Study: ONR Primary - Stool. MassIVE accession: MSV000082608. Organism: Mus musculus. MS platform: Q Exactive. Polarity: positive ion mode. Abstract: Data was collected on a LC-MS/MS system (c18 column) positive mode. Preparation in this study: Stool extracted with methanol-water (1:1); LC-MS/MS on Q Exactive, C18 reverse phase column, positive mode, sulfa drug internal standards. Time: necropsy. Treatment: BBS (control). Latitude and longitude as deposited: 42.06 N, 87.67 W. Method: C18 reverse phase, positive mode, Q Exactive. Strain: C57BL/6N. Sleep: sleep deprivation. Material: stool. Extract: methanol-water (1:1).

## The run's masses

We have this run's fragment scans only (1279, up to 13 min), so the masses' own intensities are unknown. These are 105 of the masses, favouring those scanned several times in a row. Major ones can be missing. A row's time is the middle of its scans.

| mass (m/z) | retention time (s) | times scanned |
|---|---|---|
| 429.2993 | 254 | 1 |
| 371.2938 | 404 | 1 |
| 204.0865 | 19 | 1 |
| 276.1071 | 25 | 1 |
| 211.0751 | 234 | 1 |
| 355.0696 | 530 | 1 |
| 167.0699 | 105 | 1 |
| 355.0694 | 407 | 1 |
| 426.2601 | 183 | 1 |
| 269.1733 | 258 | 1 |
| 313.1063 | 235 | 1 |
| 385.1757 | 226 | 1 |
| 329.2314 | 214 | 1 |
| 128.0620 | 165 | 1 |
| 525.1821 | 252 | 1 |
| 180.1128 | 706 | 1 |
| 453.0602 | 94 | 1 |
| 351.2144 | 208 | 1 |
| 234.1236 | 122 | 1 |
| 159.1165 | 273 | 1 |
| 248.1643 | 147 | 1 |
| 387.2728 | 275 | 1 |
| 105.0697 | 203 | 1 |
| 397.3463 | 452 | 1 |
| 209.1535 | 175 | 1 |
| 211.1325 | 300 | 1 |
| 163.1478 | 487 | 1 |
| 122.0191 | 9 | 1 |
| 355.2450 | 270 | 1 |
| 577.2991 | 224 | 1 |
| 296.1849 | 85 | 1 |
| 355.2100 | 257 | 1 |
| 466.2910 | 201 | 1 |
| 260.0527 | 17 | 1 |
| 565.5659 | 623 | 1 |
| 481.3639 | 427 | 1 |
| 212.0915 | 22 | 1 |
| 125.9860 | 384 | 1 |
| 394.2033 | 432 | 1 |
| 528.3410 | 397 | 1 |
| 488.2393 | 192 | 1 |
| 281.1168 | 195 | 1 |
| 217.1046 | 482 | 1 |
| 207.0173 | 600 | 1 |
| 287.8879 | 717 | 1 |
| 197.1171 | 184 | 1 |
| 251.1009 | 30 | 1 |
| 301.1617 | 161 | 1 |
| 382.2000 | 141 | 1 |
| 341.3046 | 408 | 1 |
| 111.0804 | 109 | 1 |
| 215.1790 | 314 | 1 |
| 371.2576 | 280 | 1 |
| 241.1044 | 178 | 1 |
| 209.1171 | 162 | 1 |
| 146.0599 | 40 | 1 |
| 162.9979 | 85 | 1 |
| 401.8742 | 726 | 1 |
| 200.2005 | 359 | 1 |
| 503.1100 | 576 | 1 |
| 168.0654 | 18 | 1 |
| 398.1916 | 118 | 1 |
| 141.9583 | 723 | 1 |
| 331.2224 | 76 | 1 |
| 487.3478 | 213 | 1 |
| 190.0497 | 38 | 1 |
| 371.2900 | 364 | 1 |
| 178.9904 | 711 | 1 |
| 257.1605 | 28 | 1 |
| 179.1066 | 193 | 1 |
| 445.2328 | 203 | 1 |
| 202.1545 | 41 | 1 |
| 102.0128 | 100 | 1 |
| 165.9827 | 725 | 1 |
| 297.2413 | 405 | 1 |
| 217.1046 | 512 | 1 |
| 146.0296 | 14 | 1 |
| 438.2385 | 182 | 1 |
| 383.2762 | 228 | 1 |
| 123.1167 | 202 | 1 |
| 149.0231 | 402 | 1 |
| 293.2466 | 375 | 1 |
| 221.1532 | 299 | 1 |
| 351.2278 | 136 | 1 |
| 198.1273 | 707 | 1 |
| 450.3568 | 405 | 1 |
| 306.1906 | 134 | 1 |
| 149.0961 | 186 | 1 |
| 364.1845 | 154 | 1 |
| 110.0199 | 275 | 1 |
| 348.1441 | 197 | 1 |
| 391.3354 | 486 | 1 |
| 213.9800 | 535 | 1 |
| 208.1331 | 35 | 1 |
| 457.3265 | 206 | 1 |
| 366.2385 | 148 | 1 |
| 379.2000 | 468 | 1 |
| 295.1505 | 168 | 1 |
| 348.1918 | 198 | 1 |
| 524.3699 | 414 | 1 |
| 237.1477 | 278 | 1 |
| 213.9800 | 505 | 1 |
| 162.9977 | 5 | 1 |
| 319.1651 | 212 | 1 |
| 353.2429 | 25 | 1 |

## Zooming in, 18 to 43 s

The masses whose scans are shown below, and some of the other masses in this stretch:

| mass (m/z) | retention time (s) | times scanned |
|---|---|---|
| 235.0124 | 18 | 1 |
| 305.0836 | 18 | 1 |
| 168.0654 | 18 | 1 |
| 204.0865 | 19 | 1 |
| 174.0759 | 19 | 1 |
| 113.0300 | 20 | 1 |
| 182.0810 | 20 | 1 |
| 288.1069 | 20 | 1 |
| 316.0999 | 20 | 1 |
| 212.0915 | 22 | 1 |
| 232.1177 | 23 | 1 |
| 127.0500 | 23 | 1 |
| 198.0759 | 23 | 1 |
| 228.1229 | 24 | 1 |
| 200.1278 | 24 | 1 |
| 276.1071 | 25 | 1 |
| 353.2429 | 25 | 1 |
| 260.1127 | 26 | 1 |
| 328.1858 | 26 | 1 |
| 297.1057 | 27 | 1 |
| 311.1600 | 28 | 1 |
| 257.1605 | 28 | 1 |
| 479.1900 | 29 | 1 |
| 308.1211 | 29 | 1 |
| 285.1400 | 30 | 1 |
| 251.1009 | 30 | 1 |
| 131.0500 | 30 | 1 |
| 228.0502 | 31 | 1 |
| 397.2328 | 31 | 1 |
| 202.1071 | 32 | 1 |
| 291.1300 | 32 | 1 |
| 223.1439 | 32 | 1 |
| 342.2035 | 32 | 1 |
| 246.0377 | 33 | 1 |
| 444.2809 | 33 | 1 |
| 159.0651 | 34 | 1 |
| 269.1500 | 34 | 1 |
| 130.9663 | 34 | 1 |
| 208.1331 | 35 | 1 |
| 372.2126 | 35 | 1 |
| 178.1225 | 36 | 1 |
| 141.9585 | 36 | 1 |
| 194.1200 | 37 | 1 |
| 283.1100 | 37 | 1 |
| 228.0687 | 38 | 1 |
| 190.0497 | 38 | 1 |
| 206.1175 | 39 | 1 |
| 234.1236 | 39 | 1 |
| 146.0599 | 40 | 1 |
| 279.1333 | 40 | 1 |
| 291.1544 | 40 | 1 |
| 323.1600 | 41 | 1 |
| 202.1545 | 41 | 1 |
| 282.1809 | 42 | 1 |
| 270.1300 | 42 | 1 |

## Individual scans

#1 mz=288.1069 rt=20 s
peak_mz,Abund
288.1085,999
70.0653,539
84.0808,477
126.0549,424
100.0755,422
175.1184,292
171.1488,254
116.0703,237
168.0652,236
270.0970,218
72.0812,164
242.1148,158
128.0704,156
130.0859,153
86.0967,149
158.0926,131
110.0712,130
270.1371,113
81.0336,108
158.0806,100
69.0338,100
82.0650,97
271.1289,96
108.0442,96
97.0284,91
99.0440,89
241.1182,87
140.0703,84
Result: C12H18NO7+ fits the precursor's mass; [M+H]+ of C12H17NO7. Structure not assigned.
Peaks:
288.1085 = C12H18NO7+ precursor
270.0970 = C12H16NO6+ (H2O lost)
168.0652 = C8H10NO3+
158.0806 = C7H12NO3+
140.0703 = C7H10NO2+
130.0859 = C6H12NO2+
128.0704 = C6H10NO2+
126.0549 = C6H8NO2+
116.0703 = C5H10NO2+
108.0442 = C6H6NO+
100.0755 = C5H10NO+
99.0440 = C5H7O2+
97.0284 = C5H5O2+
86.0967 = C5H12N+
84.0808 = C5H10N+
82.0650 = C5H8N+
81.0336 = C5H5O+
72.0812 = C4H10N+
70.0653 = C4H8N+
69.0338 = C4H5O+

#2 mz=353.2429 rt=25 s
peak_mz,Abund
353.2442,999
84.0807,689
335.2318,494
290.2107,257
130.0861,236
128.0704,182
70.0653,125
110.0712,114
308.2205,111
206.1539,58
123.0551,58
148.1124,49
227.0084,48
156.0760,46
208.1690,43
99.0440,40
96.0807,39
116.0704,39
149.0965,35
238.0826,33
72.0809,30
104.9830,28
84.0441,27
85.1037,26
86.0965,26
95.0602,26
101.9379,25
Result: Composition C19H33N2O4+; not identified further. (p = 0.99). Likely class: Carboxylic acids and derivatives.
Peaks:
353.2442 = C19H33N2O4+ precursor
335.2318 = C19H31N2O3+ (H2O lost)
308.2205 = C18H30NO3+ (CH3NO lost)
290.2107 = C18H28NO2+ (CH5NO2 lost)
208.1690 = C13H22NO+
206.1539 = C13H20NO+
149.0965 = C10H13O+
148.1124 = C10H14N+
130.0861 = C6H12NO2+
128.0704 = C6H10NO2+
123.0551 = C6H7N2O+
116.0704 = C5H10NO2+
99.0440 = C5H7O2+
96.0807 = C6H10N+
84.0807 = C5H10N+
72.0809 = C4H10N+
70.0653 = C4H8N+
Candidates for C19H32N2O4 [M+H]+, with the chance of each:
CC(C)CC(=NCCCCC(N)C(=O)O)C1=C(O)CC(C)(C)CC1=O, p=0.35
other, p=0.65

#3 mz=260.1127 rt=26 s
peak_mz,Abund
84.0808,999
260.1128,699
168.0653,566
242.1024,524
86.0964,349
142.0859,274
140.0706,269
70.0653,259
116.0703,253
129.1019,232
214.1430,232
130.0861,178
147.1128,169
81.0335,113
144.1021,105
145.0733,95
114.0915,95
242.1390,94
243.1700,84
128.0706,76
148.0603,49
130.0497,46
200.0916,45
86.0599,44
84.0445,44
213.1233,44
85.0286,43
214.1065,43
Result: Likely formula C11H17NO6 ([M+H]+, ion C11H18NO6+). (p = 0.75). Likely class: Carboxylic acids and derivatives.
Peaks:
260.1128 = C11H18NO6+ precursor
242.1024 = C11H16NO5+ (H2O lost)
214.1065 = C10H16NO4+ (CH2O2 lost)
200.0916 = C9H14NO4+ (C2H4O2 lost)
168.0653 = C8H10NO3+ (C3H8O3 lost)
148.0603 = C5H10NO4+
144.1021 = C7H14NO2+
142.0859 = C7H12NO2+
140.0706 = C7H10NO2+
130.0861 = C6H12NO2+
130.0497 = C5H8NO3+
128.0706 = C6H10NO2+
116.0703 = C5H10NO2+
114.0915 = C6H12NO+
86.0964 = C5H12N+
86.0599 = C4H8NO+
85.0286 = C4H5O2+
84.0808 = C5H10N+
84.0445 = C4H6NO+
81.0335 = C5H5O+
70.0653 = C4H8N+

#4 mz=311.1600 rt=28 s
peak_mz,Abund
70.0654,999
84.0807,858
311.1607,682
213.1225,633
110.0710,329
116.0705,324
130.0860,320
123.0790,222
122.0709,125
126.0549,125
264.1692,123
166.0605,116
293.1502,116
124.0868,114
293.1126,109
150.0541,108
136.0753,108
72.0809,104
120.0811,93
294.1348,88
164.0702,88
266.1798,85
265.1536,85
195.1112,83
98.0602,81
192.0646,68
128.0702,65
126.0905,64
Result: Likely formula C15H22N2O5 ([M+H]+, ion C15H23N2O5+). (p = 0.70).
Peaks:
311.1607 = C15H23N2O5+ precursor
294.1348 = C15H20NO5+ (NH3 lost)
293.1502 = C15H21N2O4+ (H2O lost)
265.1536 = C14H21N2O3+ (CH2O2 lost)
213.1225 = C10H17N2O3+ (C5H6O2 lost)
192.0646 = C10H10NO3+
164.0702 = C9H10NO2+
150.0541 = C8H8NO2+
136.0753 = C8H10NO+
130.0860 = C6H12NO2+
128.0702 = C6H10NO2+
126.0905 = C7H12NO+
126.0549 = C6H8NO2+
120.0811 = C8H10N+
116.0705 = C5H10NO2+
98.0602 = C5H8NO+
84.0807 = C5H10N+
72.0809 = C4H10N+
70.0654 = C4H8N+
Candidates for C15H22N2O5 [M+H]+, with the chance of each:
NCCCCC(NC(Cc1ccc(O)cc1)C(=O)O)C(=O)O, p=0.10
other, p=0.90

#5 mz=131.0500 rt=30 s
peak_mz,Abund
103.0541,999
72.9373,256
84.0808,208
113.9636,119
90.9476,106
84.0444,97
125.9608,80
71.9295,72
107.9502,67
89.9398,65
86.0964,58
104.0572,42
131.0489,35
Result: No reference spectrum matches. No confident formula. Mass differences fit CO to 103.0541. Small ions: 103.0541 C8H7+, 84.0808 C5H10N+. Commonly read as 84.0808 (lysine or pipecolate immonium), though other structures fit.

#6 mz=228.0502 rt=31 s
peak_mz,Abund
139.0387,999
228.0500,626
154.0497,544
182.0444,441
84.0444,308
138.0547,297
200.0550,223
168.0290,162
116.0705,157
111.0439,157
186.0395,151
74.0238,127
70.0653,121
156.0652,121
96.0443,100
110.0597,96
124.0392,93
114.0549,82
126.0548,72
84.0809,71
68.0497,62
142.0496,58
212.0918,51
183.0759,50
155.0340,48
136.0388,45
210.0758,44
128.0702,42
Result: Best ion formula, uncertain: C9H10NO6+. (p = 0.76).
Peaks:
228.0500 = C9H10NO6+ precursor
200.0550 = C8H10NO5+ (CO lost)
186.0395 = C7H8NO5+ (C2H2O lost)
182.0444 = C8H8NO4+ (CH2O2 lost)
168.0290 = C7H6NO4+ (C2H4O2 lost)
156.0652 = C7H10NO3+ (C2O3 lost)
155.0340 = C7H7O4+ (C2H3NO2 lost)
154.0497 = C7H8NO3+ (C2H2O3 lost)
142.0496 = C6H8NO3+ (C3H2O3 lost)
139.0387 = C7H7O3+ (C2H3NO3 lost)
138.0547 = C7H8NO2+ (C2H2O4 lost)
136.0388 = C7H6NO2+ (C2H4O4 lost)
128.0702 = C6H10NO2+ (C3O4 lost)
126.0548 = C6H8NO2+
124.0392 = C6H6NO2+
114.0549 = C5H8NO2+
111.0439 = C6H7O2+
110.0597 = C6H8NO+
96.0443 = C5H6NO+
84.0444 = C4H6NO+
74.0238 = C2H4NO2+
68.0497 = C4H6N+

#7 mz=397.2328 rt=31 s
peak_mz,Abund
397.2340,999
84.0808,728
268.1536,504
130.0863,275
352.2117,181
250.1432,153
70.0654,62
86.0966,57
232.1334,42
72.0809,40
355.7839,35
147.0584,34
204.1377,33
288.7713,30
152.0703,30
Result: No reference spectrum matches. Tentative formulas, best first: C20H33N2O6+ 0.65. The first would be C20H32N2O6 as [M+H]+. Assuming C20H33N2O6+: assigned ions: 352.2117 C19H30NO5+, 268.1536 C14H22NO4+, 250.1432 C14H20NO3+, 232.1334 C14H18NO2+, 204.1377 C13H18NO+, 152.0703 C8H10NO2+, 130.0863 C6H12NO2+, 86.0966 C5H12N+, 84.0808 C5H10N+, 72.0809 C4H10N+, 70.0654 C4H8N+. Mass differences fit CH3NO to 352.2117.

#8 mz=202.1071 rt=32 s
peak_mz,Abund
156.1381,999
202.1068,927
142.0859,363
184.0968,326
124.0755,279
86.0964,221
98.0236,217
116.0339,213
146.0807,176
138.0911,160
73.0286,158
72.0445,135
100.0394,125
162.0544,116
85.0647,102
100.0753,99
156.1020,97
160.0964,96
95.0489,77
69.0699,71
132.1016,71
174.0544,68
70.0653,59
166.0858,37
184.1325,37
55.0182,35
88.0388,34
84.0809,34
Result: [M+H-H2O]+ of C9H17NO5, probably pantothenic acid, CC(C)(CO)C(O)C(=O)NCCC(=O)O. (p = 0.83).
Peaks:
202.1068 = C9H16NO4+ precursor
184.0968 = C9H14NO3+ (H2O lost)
160.0964 = C7H14NO3+ (C2H2O lost)
156.1020 = C8H14NO2+ (CH2O2 lost)
146.0807 = C6H12NO3+ (piece *NC(=O)C(O)C(C)(C)CO)
142.0859 = C7H12NO2+ (C2H4O2 lost)
138.0911 = C8H12NO+ (CH2O2 + H2O lost)
132.1016 = C6H14NO2+ (C3H2O2 lost)
124.0755 = C7H10NO+ (C2H6O3 lost)
116.0339 = C4H6NO3+ (piece *C(=O)NCCC(=O)O)
100.0753 = C5H10NO+
100.0394 = C4H6NO2+
98.0236 = C4H4NO2+
95.0489 = C6H7O+
86.0964 = C5H12N+
85.0647 = C5H9O+
73.0286 = C3H5O2+
72.0445 = C3H6NO+
70.0653 = C4H8N+
69.0699 = C5H9+
Candidates for C9H17NO5 [M+H-H2O]+, with the chance of each:
pantothenic acid, CC(C)(CO)C(O)C(=O)NCCC(=O)O, p=0.83
other, p=0.17

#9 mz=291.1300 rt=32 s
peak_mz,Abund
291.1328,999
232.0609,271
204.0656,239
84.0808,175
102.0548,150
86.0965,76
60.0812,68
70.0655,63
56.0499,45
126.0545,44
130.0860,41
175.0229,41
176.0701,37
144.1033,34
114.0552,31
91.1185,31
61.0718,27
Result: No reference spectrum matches. No confident formula. Small ions: 114.0552 C5H8NO2+, 102.0548 C4H8NO2+, 86.0965 C5H12N+, 84.0808 C5H10N+, 70.0655 C4H8N+, 60.0812 C3H10N+, 56.0499 C3H6N+. Commonly read as 86.0965 (leucine or isoleucine immonium), 84.0808 (lysine or pipecolate immonium), 70.0655 (proline immonium), though other structures fit.

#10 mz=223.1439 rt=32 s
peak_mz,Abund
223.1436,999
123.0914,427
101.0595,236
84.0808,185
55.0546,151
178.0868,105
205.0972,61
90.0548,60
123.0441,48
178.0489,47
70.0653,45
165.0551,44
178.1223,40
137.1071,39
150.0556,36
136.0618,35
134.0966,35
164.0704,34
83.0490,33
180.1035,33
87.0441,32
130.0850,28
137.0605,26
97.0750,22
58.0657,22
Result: Best ion formula, uncertain: C12H19N2O2+. (p = 0.64).
Peaks:
223.1436 = C12H19N2O2+ precursor
178.1223 = C11H16NO+ (CH3NO lost)
178.0868 = C10H12NO2+ (C2H7N lost)
164.0704 = C9H10NO2+ (C3H9N lost)
150.0556 = C8H8NO2+ (C4H11N lost)
137.1071 = C8H13N2+ (C4H6O2 lost)
137.0605 = C8H9O2+ (C4H10N2 lost)
134.0966 = C9H12N+ (C3H7NO2 lost)
123.0914 = C7H11N2+
123.0441 = C7H7O2+
101.0595 = C5H9O2+
97.0750 = C5H9N2+
90.0548 = C3H8NO2+
87.0441 = C4H7O2+
84.0808 = C5H10N+
83.0490 = C5H7O+
70.0653 = C4H8N+
58.0657 = C3H8N+
55.0546 = C4H7+

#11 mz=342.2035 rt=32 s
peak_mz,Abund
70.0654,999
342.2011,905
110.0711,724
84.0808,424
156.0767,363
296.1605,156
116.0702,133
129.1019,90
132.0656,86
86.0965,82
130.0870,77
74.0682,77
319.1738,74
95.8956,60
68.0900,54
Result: Best ion formula, uncertain: C16H28N3O5+. This ion alone may not settle the call. (p = 0.54).
Peaks:
342.2011 = C16H28N3O5+ precursor
296.1605 = C14H22N3O4+ (C2H6O lost)
156.0767 = C6H10N3O2+
132.0656 = C5H10NO3+
130.0870 = C6H12NO2+
129.1019 = C6H13N2O+
116.0702 = C5H10NO2+
110.0711 = C5H8N3+
86.0965 = C5H12N+
84.0808 = C5H10N+
70.0654 = C4H8N+

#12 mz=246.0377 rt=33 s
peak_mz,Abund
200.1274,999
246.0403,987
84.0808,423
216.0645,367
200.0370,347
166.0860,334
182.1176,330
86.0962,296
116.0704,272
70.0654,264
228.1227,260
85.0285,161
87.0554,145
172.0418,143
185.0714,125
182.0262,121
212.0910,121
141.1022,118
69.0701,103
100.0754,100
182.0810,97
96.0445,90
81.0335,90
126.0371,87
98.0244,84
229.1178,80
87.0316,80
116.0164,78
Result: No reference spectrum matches. No confident formula. Small ions: 98.0244 C4H4NO2+, 96.0445 C5H6NO+, 87.0554 C3H7N2O+, 85.0285 C4H5O2+, 81.0335 C5H5O+.

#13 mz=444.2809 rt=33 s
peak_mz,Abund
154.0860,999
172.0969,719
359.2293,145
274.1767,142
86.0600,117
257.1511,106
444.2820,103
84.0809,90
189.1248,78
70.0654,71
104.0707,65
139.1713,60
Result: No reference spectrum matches. No confident formula. Small ions: 172.0969 C8H14NO3+, 154.0860 C8H12NO2+, 104.0707 C4H10NO2+, 86.0600 C4H8NO+, 84.0809 C5H10N+, 70.0654 C4H8N+.

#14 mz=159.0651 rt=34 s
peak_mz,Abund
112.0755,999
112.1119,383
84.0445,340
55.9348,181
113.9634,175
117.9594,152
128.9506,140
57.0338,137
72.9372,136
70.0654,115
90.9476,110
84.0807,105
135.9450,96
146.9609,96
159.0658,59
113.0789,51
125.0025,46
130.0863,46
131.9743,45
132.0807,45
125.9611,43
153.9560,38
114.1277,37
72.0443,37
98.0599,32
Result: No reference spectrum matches. No confident formula. Small ions: 84.0445 C4H6NO+, 57.0338 C3H5O+. Commonly read as 84.0445 (glutamate or glutamine fragment), though other structures fit.

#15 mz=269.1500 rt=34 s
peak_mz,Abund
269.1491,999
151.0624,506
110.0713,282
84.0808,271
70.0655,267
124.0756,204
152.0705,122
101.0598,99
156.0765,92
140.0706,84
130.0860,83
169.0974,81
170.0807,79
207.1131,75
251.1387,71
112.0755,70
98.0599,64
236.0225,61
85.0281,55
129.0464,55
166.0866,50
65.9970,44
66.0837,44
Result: Best ion formula, uncertain: C13H21N2O4+. (p = 0.70).
Peaks:
269.1491 = C13H21N2O4+ precursor
251.1387 = C13H19N2O3+ (H2O lost)
207.1131 = C11H15N2O2+ (C2H6O2 lost)
170.0807 = C8H12NO3+ (C5H9NO lost)
169.0974 = C8H13N2O2+
166.0866 = C9H12NO2+
152.0705 = C8H10NO2+
151.0624 = C8H9NO2+•
140.0706 = C7H10NO2+
130.0860 = C6H12NO2+
124.0756 = C7H10NO+
101.0598 = C5H9O2+
98.0599 = C5H8NO+
85.0281 = C4H5O2+
84.0808 = C5H10N+
70.0655 = C4H8N+
65.9970 = C3NO+
Candidates for C13H20N2O4 [M+H]+, with the chance of each:
Cc1ncc(CO)c(CNC(C(=O)O)C(C)C)c1O, p=0.20
other, p=0.80

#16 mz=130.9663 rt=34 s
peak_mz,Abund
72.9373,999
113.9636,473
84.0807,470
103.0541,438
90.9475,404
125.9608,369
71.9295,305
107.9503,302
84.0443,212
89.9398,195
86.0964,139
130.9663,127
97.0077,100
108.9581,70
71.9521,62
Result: Probably not a sample metabolite as such: iron adduct ion, FeC2H5NO2+. (p = 0.97)

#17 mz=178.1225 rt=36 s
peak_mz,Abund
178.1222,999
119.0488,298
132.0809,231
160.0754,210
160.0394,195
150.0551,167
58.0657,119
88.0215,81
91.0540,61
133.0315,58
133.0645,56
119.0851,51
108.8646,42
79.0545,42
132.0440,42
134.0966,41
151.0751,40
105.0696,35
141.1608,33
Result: Likely formula C11H15NO ([M+H]+, ion C11H16NO+). This scan alone may not settle the call. (p = 0.80).
Peaks:
178.1222 = C11H16NO+ precursor
134.0966 = C9H12N+ (C2H4O lost)
133.0645 = C9H9O+ (C2H7N lost)
132.0809 = C9H10N+ (C2H6O lost)
119.0851 = C9H11+ (C2H5NO lost)
119.0488 = C8H7O+ (C3H9N lost)
105.0696 = C8H9+ (C3H7NO lost)
91.0540 = C7H7+ (C4H9NO lost)
79.0545 = C6H7+ (C5H9NO lost)
58.0657 = C3H8N+

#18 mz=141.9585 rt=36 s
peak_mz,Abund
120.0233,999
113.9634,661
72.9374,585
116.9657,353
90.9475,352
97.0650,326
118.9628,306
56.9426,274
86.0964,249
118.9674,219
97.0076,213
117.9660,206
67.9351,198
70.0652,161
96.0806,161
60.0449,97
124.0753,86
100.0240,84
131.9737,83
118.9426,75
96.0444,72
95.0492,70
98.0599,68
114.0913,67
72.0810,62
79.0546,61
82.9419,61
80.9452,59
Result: Probably not a sample metabolite as such: iron adduct ion, FeC3H4NO2+. (p = 0.97)

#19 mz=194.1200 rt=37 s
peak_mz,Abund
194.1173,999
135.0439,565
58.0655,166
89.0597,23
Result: Likely formula C11H15NO2 ([M+H]+, ion C11H16NO2+). (p = 0.82).
Peaks:
194.1173 = C11H16NO2+ precursor
135.0439 = C8H7O2+ (C3H9N lost)
58.0655 = C3H8N+
Candidates for C11H15NO2 [M+H]+, with the chance of each:
Butyl 4-aminobenzoate, CCCCOC(=O)c1ccc(N)cc1, p=0.20
pentyl pyridine-4-carboxylate, CCCCCOC(=O)c1ccncc1, p=0.04
other, p=0.76

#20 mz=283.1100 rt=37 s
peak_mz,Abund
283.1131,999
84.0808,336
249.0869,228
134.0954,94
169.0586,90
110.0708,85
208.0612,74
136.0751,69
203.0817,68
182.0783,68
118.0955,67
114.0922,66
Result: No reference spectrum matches. No confident formula. Small ions: 84.0808 C5H10N+. Commonly read as 84.0808 (lysine or pipecolate immonium), though other structures fit.

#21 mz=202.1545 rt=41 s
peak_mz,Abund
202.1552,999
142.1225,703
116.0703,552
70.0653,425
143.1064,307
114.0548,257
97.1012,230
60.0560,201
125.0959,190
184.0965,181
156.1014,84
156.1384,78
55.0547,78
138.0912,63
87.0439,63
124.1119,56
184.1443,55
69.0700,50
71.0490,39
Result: Likely formula C9H19N3O2 ([M+H]+, ion C9H20N3O2+). (p = 0.97).
Peaks:
202.1552 = C9H20N3O2+ precursor
184.1443 = C9H18N3O+ (H2O lost)
156.1014 = C8H14NO2+ (CH6N2 lost)
143.1064 = C8H15O2+ (CH5N3 lost)
142.1225 = C8H16NO+ (CH4N2O lost)
138.0912 = C8H12NO+
125.0959 = C8H13O+ (CH7N3O lost)
124.1119 = C8H14N+ (CH6N2O2 lost)
116.0703 = C5H10NO2+ (C4H10N2 lost)
114.0548 = C5H8NO2+ (C4H12N2 lost)
97.1012 = C7H13+
87.0439 = C4H7O2+
71.0490 = C4H7O+
70.0653 = C4H8N+
69.0700 = C5H9+
55.0547 = C4H7+
Candidates for C9H19N3O2 [M+H]+, with the chance of each:
5-(diaminomethylideneamino)-2-propylpentanoic acid, CCCC(CCCN=C(N)N)C(=O)O, p=0.18
5-(diaminomethylideneamino)-2-propan-2-ylpentanoic acid, CC(C)C(CCCN=C(N)N)C(=O)O, p=0.05
2-(4-hydroxy-6-methyl-5-oxoheptyl)guanidine, CC(C)C(=O)C(O)CCCN=C(N)N, p=0.03
8-(diaminomethylideneamino)octanoic acid, NC(N)=NCCCCCCCC(=O)O, p=0.03
other, p=0.71

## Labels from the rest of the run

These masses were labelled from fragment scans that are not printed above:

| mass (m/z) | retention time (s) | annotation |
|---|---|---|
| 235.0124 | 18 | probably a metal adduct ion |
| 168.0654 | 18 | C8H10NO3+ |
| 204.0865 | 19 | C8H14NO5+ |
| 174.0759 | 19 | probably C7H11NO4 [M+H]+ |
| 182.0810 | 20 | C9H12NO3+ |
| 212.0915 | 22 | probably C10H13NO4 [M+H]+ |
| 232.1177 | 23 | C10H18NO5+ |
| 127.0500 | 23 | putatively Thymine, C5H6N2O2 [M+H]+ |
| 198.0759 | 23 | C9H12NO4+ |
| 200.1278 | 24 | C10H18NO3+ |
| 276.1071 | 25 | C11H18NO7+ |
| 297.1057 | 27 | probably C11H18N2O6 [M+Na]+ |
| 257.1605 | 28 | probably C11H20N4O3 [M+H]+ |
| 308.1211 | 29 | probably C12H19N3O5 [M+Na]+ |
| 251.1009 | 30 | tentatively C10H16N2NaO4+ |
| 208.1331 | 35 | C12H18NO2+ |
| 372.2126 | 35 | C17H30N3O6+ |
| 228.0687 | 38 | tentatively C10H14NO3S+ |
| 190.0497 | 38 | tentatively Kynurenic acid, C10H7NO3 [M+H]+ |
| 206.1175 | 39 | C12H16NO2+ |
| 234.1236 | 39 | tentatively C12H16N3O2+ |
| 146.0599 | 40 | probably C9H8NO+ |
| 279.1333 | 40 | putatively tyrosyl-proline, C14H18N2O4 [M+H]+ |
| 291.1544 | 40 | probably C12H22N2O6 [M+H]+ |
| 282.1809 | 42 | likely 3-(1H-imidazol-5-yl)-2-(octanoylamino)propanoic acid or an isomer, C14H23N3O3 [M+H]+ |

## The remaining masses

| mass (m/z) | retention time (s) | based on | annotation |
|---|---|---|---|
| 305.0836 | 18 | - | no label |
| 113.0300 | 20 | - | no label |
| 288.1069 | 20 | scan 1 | probably C12H17NO7 [M+H]+ |
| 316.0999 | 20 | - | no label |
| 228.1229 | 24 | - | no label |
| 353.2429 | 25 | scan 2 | C19H33N2O4+ |
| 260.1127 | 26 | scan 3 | probably C11H17NO6 [M+H]+ |
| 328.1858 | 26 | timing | probably [M+NH4]+ of the molecule that gives 311.1600 (C15H22N2O5) |
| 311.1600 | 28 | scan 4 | probably C15H22N2O5 [M+H]+ |
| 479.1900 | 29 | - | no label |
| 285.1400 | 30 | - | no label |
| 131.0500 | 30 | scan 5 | no label |
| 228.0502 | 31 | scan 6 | tentatively C9H10NO6+ |
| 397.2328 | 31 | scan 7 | no label |
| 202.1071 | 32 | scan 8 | likely pantothenic acid, C9H17NO5 [M+H-H2O]+ |
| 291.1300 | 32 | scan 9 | no label |
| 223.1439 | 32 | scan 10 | tentatively C12H19N2O2+ |
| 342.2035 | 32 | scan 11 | tentatively C16H28N3O5+ |
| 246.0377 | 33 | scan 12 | no label |
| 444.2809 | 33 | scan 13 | no label |
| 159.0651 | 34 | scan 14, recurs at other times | no label (perhaps background, or a peak's tail) |
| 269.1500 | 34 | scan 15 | tentatively C13H21N2O4+ |
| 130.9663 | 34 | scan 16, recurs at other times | probably an iron adduct ion (perhaps background, or a peak's tail) |
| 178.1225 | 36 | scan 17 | probably C11H15NO [M+H]+ |
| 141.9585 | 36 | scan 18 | probably an iron adduct ion |
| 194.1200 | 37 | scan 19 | probably C11H15NO2 [M+H]+ |
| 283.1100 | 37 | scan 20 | no label |
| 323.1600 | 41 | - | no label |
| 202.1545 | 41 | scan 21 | probably C9H19N3O2 [M+H]+ |
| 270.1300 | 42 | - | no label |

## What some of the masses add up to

- At 28 s, 2 masses probably come from one molecule, C15H22N2O5: 311.1600 [M+H]+ and 328.1858 [M+NH4]+.